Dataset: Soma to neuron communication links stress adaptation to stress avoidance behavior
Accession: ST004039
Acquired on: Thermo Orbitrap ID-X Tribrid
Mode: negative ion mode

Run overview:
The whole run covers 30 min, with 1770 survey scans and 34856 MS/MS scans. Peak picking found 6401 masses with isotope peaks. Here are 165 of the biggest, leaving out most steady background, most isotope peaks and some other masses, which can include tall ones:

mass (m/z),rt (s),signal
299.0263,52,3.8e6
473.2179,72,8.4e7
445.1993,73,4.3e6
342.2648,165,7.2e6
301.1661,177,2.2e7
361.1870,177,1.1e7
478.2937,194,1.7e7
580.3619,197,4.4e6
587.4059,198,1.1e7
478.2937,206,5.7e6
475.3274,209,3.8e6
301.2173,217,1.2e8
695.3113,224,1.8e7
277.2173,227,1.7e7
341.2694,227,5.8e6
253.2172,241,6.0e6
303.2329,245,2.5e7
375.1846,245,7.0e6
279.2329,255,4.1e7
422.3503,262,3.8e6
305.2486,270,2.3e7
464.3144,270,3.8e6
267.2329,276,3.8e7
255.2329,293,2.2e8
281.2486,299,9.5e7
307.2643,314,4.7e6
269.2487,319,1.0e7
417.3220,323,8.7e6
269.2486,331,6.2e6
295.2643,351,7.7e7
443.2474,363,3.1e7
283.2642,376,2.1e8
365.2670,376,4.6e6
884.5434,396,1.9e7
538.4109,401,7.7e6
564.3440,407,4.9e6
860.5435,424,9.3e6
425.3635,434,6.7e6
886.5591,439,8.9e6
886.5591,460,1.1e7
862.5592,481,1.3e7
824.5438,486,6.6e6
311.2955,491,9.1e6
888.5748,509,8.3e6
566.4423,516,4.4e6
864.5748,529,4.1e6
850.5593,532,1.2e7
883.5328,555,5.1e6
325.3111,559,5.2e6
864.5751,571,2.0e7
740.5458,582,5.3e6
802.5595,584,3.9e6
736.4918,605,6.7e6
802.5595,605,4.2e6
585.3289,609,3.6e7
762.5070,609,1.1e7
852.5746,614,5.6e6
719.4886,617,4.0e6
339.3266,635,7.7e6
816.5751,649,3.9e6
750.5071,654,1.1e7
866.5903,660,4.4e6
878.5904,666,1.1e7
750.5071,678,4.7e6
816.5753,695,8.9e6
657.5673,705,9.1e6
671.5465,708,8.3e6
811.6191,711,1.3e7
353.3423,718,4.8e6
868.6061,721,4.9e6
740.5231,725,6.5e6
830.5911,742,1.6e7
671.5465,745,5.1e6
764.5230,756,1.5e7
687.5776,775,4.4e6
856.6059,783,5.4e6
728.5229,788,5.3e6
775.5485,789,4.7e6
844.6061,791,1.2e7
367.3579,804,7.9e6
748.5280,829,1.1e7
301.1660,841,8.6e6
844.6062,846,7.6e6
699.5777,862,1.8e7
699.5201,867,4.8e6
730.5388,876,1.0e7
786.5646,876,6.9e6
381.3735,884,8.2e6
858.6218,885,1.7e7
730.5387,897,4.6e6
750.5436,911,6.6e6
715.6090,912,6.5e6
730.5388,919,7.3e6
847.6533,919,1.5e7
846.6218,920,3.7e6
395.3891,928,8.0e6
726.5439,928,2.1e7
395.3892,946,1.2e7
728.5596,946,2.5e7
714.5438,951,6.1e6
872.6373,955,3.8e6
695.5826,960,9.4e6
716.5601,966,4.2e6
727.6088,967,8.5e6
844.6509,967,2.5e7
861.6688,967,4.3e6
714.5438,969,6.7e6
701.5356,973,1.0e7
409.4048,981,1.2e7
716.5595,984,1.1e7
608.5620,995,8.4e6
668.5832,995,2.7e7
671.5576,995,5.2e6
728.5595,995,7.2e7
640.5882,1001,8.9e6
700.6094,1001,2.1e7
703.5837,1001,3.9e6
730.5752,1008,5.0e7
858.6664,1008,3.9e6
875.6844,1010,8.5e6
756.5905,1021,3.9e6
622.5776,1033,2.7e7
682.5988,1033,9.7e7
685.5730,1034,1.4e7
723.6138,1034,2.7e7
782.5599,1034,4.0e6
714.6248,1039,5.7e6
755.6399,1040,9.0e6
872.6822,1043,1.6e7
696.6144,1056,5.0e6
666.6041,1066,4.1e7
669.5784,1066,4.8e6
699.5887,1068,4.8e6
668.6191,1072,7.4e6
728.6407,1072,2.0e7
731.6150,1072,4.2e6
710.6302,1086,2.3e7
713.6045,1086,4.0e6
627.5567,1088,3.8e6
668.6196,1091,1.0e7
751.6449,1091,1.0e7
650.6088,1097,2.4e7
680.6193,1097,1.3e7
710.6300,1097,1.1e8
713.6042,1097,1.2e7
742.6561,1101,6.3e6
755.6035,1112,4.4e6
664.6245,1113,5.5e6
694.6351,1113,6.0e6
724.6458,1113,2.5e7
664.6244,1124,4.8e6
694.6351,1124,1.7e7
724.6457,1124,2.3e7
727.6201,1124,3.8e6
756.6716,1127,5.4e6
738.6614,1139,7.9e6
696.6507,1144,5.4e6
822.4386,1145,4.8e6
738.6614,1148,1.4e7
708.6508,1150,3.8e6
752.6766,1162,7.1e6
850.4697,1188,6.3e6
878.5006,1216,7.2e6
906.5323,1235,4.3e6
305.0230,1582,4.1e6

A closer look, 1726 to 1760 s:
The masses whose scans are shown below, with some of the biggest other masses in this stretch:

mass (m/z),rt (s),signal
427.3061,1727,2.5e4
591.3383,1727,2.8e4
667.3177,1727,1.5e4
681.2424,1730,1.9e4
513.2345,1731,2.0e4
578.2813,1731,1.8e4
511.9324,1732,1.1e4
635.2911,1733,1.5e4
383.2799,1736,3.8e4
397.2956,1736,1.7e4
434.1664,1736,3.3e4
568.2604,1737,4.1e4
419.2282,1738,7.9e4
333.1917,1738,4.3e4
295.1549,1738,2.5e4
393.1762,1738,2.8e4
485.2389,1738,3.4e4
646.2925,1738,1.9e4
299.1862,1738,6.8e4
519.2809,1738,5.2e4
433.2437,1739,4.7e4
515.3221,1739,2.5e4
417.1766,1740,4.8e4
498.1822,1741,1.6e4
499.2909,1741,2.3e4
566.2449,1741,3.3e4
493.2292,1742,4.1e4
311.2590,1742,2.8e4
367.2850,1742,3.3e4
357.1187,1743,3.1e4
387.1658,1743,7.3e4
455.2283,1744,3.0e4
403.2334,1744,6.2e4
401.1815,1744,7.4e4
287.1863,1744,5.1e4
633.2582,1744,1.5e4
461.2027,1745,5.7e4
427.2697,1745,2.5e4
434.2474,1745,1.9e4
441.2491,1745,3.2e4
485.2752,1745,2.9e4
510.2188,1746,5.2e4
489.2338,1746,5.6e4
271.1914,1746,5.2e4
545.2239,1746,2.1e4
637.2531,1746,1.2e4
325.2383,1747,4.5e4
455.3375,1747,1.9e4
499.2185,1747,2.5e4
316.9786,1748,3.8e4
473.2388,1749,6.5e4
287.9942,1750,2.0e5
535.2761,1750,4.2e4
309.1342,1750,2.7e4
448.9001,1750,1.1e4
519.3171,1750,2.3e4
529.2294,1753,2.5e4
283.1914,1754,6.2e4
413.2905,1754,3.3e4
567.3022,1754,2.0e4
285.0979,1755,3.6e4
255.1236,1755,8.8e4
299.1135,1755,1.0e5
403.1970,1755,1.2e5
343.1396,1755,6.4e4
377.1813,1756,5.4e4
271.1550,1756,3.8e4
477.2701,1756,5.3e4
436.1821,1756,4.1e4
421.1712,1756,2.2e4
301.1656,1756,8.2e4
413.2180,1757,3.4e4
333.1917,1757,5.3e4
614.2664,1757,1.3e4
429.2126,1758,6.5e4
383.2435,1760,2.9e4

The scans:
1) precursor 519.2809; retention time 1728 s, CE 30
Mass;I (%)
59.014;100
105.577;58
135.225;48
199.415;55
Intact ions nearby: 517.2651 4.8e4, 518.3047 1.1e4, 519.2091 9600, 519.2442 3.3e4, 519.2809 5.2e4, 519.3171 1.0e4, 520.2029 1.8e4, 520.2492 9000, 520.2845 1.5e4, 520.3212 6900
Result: Ion formula probably C25H43O11-. Another ion of the same compound would help confirm this. Some main peaks are unassigned, so the spectrum may be mixed. The spectrum may be mixed.

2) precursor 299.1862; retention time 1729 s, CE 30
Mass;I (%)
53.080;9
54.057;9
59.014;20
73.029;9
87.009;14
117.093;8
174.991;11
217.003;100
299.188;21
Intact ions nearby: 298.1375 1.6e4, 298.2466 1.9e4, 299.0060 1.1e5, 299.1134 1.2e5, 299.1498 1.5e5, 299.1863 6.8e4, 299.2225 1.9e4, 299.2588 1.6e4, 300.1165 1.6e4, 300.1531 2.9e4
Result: Ion formula probably C16H27O5-. Another ion of the same compound would help confirm this. Some main peaks are unassigned, so the spectrum may be mixed. The spectrum may be mixed.

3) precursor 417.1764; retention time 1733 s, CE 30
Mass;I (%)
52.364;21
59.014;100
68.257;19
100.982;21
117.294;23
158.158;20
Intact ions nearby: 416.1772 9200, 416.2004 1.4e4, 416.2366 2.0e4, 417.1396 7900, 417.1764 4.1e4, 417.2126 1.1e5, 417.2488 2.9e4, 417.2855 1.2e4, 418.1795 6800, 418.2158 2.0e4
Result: Ion formula probably C19H29O10-. Some main peaks are unassigned, so the spectrum may be mixed. The spectrum may be mixed.

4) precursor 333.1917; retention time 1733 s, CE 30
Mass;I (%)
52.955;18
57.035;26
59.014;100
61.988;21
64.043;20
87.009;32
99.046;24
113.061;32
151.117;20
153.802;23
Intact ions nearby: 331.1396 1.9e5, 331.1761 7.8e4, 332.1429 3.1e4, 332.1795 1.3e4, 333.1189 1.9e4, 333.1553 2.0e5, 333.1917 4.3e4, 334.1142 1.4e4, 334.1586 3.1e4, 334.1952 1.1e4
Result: Ion formula probably C16H29O7-. This scan alone may not settle the call. The spectrum may be mixed.
Assigned peaks:
m/z 57.035 C3H5O-
m/z 59.014 C2H3O2-
m/z 87.009 C3H3O3-
m/z 99.046 C5H7O2-
m/z 113.061 C6H9O2-

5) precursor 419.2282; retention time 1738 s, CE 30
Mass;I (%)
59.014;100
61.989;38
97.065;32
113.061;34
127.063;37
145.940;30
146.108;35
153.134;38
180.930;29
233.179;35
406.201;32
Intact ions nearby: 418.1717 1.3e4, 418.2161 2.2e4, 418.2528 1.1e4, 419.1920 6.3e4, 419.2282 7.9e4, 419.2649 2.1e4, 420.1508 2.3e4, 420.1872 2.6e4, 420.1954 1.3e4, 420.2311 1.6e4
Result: Ion formula probably C20H35O9-. Another ion of the same compound would help confirm this. Some main peaks are unassigned, so the spectrum may be mixed. The spectrum may be mixed.

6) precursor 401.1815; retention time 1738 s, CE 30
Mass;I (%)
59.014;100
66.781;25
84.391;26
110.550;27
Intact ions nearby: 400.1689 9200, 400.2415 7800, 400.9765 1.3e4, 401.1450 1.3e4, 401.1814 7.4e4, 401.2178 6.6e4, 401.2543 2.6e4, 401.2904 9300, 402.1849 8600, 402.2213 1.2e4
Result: Ion formula C19H29O9-; adduct and structure open. This scan alone may not settle the call. The spectrum may be mixed.
Assigned peaks:
m/z 59.014 C2H3O2-

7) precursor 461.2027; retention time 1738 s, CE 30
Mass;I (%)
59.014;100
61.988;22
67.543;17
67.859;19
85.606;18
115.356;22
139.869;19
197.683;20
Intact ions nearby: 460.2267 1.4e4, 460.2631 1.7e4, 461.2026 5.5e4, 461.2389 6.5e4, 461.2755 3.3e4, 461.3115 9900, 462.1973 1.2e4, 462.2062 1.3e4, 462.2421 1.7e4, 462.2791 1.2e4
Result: Ion formula C21H33O11-; adduct and structure open. This scan alone may not settle the call. Some main peaks are unassigned, so the spectrum may be mixed. The spectrum may be mixed.

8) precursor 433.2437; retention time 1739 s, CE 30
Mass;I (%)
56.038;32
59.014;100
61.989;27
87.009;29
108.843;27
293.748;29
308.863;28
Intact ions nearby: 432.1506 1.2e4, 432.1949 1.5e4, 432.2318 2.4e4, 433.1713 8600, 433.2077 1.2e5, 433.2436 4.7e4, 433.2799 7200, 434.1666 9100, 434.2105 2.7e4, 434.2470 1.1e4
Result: Ion formula probably C21H37O9-. This scan alone may not settle the call. Some main peaks are unassigned, so the spectrum may be mixed. The spectrum may be mixed.

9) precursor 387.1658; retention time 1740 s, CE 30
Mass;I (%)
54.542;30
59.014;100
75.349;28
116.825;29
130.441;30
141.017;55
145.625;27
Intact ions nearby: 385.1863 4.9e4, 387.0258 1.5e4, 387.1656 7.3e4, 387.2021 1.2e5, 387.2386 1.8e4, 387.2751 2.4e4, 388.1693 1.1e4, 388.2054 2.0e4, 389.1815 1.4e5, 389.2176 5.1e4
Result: Ion formula C18H27O9-; adduct and structure open. This scan alone may not settle the call. Some main peaks are unassigned, so the spectrum may be mixed. The spectrum may be mixed.

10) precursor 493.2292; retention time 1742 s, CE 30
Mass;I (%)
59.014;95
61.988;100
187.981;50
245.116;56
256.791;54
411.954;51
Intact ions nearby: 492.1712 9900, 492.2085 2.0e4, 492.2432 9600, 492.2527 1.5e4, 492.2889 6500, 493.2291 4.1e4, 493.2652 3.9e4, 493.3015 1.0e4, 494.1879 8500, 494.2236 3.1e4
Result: Ion formula probably C22H37O12-. Another ion of the same compound would help confirm this. Some main peaks are unassigned, so the spectrum may be mixed. The spectrum may be mixed.

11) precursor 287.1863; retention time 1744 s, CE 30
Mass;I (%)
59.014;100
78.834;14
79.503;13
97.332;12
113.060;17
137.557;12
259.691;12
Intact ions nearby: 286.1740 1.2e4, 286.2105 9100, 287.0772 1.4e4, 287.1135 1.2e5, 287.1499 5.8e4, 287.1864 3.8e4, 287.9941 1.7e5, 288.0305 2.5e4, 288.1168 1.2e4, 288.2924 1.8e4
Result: Ion formula C15H27O5-; adduct and structure open. The spectrum may be mixed.
Assigned peaks:
m/z 59.014 C2H3O2-
m/z 113.060 C6H9O2-

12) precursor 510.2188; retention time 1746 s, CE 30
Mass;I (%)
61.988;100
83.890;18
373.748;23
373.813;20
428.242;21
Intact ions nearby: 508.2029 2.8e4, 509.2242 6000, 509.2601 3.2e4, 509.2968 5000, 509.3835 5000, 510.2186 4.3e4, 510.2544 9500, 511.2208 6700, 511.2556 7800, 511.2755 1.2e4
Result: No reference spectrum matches. Tentative formulas, best first: C21H36NO13- 0.37.

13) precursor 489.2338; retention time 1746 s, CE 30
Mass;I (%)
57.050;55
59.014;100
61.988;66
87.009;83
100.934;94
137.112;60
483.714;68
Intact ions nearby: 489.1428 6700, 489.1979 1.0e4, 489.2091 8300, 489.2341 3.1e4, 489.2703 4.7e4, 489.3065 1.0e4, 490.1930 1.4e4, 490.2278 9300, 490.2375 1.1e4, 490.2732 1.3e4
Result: Ion formula probably C23H37O11-. This scan alone may not settle the call. Some main peaks are unassigned, so the spectrum may be mixed. The spectrum may be mixed.

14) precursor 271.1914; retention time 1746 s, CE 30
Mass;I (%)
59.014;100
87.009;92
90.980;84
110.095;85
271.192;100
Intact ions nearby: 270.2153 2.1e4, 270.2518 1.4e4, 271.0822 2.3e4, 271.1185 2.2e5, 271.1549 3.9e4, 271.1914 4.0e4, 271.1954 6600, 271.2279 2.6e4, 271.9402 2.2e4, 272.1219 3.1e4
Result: Ion formula probably C15H27O4-. The spectrum may be mixed.
Assigned peaks:
m/z 59.014 C2H3O2-
m/z 87.009 C3H3O3-
m/z 271.192 precursor

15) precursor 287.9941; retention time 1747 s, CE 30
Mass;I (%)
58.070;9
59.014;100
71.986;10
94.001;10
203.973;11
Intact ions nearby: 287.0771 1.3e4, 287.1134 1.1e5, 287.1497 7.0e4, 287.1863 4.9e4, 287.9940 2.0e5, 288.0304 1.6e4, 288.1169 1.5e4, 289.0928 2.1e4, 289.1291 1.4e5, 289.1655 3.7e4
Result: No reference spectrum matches. Tentative formulas, best first: C6H11NO8PS- 0.28.

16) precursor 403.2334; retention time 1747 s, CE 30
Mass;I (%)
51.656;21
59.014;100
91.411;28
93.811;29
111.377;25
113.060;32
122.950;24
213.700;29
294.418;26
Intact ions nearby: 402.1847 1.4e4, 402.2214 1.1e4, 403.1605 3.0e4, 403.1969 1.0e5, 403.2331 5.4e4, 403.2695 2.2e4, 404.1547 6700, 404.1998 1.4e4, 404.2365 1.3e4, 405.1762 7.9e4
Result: Ion formula C20H35O8-; adduct and structure open. Some main peaks are unassigned, so the spectrum may be mixed. The spectrum may be mixed.

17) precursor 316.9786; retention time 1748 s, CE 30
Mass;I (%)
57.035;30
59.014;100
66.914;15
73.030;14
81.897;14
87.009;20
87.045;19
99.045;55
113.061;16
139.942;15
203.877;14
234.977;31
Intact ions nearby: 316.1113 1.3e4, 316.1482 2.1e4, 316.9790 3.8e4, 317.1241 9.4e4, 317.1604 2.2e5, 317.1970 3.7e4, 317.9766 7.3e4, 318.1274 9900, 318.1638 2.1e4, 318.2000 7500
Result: Probably not a sample metabolite as such: salt cluster ion, C2H11O9Na6-. The spectrum may be mixed.

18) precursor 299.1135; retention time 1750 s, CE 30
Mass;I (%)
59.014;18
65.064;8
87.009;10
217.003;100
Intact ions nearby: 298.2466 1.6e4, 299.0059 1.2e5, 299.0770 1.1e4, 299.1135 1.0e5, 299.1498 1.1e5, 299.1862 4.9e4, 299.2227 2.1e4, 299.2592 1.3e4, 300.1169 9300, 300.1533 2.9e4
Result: Ion formula probably C14H19O7-. Another ion of the same compound would help confirm this. Some main peaks are unassigned, so the spectrum may be mixed. The spectrum may be mixed.

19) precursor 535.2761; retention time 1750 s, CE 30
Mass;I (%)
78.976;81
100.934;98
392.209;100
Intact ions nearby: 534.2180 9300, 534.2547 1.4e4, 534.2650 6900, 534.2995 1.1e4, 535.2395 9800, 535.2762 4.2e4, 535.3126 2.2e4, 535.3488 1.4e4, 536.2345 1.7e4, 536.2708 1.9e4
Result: Ion formula probably C25H43O12-. Another ion of the same compound would help confirm this. Some main peaks are unassigned, so the spectrum may be mixed. The spectrum may be mixed.

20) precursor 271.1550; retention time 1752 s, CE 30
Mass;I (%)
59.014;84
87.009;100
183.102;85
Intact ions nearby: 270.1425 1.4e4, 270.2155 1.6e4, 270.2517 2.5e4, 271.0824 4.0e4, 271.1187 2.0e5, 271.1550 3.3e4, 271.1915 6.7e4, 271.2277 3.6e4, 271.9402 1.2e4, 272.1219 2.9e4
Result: Ion formula probably C14H23O5-. The spectrum may be mixed.
Assigned peaks:
m/z 59.014 C2H3O2-
m/z 87.009 C3H3O3-
m/z 183.102 C10H15O3- (loss of C4H8O2)

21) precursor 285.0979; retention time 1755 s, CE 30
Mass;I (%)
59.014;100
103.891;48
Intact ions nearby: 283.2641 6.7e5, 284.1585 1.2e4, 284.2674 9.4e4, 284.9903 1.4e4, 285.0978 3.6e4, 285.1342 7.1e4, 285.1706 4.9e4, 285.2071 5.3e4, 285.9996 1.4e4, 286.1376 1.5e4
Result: Ion formula C13H17O7-; adduct and structure open. This scan alone may not settle the call. The spectrum may be mixed.
Assigned peaks:
m/z 59.014 C2H3O2-

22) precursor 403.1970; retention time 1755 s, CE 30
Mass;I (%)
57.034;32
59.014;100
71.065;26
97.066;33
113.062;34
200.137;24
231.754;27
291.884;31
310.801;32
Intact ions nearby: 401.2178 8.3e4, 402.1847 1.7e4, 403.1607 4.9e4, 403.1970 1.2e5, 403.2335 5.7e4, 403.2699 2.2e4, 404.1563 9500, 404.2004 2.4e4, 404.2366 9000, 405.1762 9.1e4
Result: Ion formula probably C19H31O9-. The spectrum may be mixed.
Assigned peaks:
m/z 57.034 C3H5O-
m/z 59.014 C2H3O2-
m/z 97.066 C6H9O-
m/z 113.062 C6H9O2-

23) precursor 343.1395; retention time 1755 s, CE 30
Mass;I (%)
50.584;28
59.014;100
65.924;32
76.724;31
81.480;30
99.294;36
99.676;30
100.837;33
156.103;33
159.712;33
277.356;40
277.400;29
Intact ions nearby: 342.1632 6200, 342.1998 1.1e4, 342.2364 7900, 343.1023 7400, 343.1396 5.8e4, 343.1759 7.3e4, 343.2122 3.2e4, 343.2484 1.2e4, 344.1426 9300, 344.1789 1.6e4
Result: Ion formula probably C16H23O8-. Some main peaks are unassigned, so the spectrum may be mixed. The spectrum may be mixed.

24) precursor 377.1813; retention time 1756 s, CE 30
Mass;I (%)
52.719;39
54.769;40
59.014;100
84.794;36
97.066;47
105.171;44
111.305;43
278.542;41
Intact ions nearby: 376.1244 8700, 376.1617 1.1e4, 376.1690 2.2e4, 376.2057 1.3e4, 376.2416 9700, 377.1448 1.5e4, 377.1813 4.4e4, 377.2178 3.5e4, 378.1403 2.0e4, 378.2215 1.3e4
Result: Ion formula C17H29O9-; adduct and structure open. Some main peaks are unassigned, so the spectrum may be mixed. The spectrum may be mixed.

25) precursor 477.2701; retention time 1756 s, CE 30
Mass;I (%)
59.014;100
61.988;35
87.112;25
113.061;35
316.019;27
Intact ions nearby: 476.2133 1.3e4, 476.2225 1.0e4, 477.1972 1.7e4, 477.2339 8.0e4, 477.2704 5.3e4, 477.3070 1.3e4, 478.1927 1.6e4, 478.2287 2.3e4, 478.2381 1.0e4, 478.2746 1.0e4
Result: Ion formula probably C23H41O10-. Another ion of the same compound would help confirm this. The spectrum may be mixed.
Assigned peaks:
m/z 59.014 C2H3O2-
m/z 113.061 C6H9O2-

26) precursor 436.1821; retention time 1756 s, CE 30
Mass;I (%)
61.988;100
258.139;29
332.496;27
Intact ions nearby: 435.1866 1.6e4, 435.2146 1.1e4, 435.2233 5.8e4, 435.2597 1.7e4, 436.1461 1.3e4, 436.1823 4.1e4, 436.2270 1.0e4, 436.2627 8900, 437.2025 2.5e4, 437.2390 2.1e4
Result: Ion formula probably C18H30NO11-. Another ion of the same compound would help confirm this.

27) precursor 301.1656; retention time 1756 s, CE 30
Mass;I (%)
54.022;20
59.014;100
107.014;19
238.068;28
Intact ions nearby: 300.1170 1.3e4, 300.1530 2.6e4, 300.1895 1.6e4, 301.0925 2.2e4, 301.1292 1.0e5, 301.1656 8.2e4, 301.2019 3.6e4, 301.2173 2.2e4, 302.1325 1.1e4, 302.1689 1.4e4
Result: Ion formula probably C15H25O6-. The spectrum may be mixed.
Assigned peaks:
m/z 59.014 C2H3O2-

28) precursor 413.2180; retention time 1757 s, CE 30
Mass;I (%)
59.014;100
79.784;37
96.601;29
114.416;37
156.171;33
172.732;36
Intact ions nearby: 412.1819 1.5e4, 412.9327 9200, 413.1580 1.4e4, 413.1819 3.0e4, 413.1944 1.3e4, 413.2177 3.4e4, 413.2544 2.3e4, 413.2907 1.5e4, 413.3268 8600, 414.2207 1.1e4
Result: Ion formula probably C21H33O8-. This scan alone may not settle the call. Some main peaks are unassigned, so the spectrum may be mixed. The spectrum may be mixed.

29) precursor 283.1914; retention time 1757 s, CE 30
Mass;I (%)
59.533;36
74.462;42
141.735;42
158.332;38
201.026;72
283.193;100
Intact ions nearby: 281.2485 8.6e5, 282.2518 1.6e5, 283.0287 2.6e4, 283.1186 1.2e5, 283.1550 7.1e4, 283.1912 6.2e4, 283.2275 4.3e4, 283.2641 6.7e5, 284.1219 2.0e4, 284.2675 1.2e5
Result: Ion formula C16H27O4-; adduct and structure open. This scan alone may not settle the call. The spectrum may be mixed.

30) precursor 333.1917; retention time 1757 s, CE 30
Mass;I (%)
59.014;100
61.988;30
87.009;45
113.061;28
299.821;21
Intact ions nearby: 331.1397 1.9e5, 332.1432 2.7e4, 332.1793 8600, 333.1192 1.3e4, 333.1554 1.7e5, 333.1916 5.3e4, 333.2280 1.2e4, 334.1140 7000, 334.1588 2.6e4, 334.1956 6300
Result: Ion formula probably C16H29O7-. This scan alone may not settle the call. The spectrum may be mixed.
Assigned peaks:
m/z 59.014 C2H3O2-
m/z 87.009 C3H3O3-
m/z 113.061 C6H9O2-

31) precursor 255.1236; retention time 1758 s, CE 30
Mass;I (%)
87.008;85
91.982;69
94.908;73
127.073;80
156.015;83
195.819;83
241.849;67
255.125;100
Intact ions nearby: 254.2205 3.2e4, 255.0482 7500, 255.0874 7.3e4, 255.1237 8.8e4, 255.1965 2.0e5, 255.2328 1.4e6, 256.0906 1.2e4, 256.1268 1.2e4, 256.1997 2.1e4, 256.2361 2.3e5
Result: Ion formula C13H19O5-; adduct and structure open. This scan alone may not settle the call. The spectrum may be mixed.

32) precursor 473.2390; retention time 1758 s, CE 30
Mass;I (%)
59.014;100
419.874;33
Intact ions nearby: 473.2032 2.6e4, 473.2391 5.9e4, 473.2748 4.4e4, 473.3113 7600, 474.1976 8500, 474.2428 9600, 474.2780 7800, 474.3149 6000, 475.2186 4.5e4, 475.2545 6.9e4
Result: Ion formula probably C23H37O10-. This scan alone may not settle the call. The spectrum may be mixed.
Assigned peaks:
m/z 59.014 C2H3O2-

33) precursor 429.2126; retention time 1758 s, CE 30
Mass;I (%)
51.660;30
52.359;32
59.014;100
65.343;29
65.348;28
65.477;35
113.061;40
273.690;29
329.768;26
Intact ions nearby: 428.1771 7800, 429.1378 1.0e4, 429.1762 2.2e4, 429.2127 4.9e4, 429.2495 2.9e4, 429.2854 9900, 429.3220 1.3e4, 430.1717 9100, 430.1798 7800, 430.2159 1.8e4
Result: Ion formula probably C21H33O9-. Some main peaks are unassigned, so the spectrum may be mixed. The spectrum may be mixed.

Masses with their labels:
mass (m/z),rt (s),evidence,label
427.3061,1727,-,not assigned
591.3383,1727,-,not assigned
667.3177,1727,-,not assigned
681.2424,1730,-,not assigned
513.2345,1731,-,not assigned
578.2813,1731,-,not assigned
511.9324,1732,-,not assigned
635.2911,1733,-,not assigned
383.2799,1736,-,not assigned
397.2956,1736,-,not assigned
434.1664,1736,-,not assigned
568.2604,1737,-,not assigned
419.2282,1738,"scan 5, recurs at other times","tentatively C20H35O9- (the spectrum may be mixed) (perhaps background, or a peak's tail)"
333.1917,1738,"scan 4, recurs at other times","tentatively C16H29O7- (the spectrum may be mixed) (perhaps background, or a peak's tail)"
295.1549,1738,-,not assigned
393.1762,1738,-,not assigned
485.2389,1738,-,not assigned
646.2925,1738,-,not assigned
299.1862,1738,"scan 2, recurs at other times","tentatively C16H27O5- (the spectrum may be mixed) (perhaps background, or a peak's tail)"
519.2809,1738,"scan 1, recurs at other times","tentatively C25H43O11- (the spectrum may be mixed) (perhaps background, or a peak's tail)"
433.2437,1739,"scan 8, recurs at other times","tentatively C21H37O9- (the spectrum may be mixed) (perhaps background, or a peak's tail)"
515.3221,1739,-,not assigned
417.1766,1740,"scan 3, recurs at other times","tentatively C19H29O10- (the spectrum may be mixed) (perhaps background, or a peak's tail)"
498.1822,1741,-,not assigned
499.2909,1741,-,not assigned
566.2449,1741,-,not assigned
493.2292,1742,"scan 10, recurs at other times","tentatively C22H37O12- (the spectrum may be mixed) (perhaps background, or a peak's tail)"
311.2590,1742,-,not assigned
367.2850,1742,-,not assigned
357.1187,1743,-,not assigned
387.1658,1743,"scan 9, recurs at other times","probably C18H27O9- (the spectrum may be mixed) (perhaps background, or a peak's tail)"
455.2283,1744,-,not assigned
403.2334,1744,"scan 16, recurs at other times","probably C20H35O8- (the spectrum may be mixed) (perhaps background, or a peak's tail)"
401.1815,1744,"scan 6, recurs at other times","probably C19H29O9- (the spectrum may be mixed) (perhaps background, or a peak's tail)"
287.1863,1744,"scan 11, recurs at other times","C15H27O5- (the spectrum may be mixed) (perhaps background, or a peak's tail)"
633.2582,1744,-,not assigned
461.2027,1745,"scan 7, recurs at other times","probably C21H33O11- (the spectrum may be mixed) (perhaps background, or a peak's tail)"
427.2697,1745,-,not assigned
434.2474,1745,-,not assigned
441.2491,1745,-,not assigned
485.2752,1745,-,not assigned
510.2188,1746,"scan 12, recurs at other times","not assigned (perhaps background, or a peak's tail)"
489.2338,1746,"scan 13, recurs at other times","tentatively C23H37O11- (the spectrum may be mixed) (perhaps background, or a peak's tail)"
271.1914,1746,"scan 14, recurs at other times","tentatively C15H27O4- (the spectrum may be mixed) (perhaps background, or a peak's tail)"
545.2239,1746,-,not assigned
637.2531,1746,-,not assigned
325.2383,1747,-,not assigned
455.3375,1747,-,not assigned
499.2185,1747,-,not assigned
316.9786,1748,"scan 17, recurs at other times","probably a salt cluster ion (perhaps background, or a peak's tail)"
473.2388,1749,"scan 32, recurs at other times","tentatively C23H37O10- (the spectrum may be mixed) (perhaps background, or a peak's tail)"
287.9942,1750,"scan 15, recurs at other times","not assigned (perhaps background, or a peak's tail)"
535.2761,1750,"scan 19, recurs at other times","tentatively C25H43O12- (the spectrum may be mixed) (perhaps background, or a peak's tail)"
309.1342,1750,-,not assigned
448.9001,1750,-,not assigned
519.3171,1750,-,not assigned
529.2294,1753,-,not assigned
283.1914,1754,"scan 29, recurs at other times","probably C16H27O4- (the spectrum may be mixed) (perhaps background, or a peak's tail)"
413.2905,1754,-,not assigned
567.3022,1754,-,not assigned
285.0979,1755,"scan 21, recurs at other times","probably C13H17O7- (the spectrum may be mixed) (perhaps background, or a peak's tail)"
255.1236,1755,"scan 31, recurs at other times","probably C13H19O5- (the spectrum may be mixed) (perhaps background, or a peak's tail)"
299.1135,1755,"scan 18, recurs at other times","tentatively C14H19O7- (the spectrum may be mixed) (perhaps background, or a peak's tail)"
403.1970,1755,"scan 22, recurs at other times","tentatively C19H31O9- (the spectrum may be mixed) (perhaps background, or a peak's tail)"
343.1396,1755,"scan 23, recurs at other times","tentatively C16H23O8- (the spectrum may be mixed) (perhaps background, or a peak's tail)"
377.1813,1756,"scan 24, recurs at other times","probably C17H29O9- (the spectrum may be mixed) (perhaps background, or a peak's tail)"
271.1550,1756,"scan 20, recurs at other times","tentatively C14H23O5- (the spectrum may be mixed) (perhaps background, or a peak's tail)"
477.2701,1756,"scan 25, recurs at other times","tentatively C23H41O10- (the spectrum may be mixed) (perhaps background, or a peak's tail)"
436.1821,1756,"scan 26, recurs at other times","tentatively C18H30NO11- (perhaps background, or a peak's tail)"
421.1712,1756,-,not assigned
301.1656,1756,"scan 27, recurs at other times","tentatively C15H25O6- (the spectrum may be mixed) (perhaps background, or a peak's tail)"
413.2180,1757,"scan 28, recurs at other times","tentatively C21H33O8- (the spectrum may be mixed) (perhaps background, or a peak's tail)"
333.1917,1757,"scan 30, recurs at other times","tentatively C16H29O7- (the spectrum may be mixed) (perhaps background, or a peak's tail)"
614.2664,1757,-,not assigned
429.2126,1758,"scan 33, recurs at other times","tentatively C21H33O9- (the spectrum may be mixed) (perhaps background, or a peak's tail)"
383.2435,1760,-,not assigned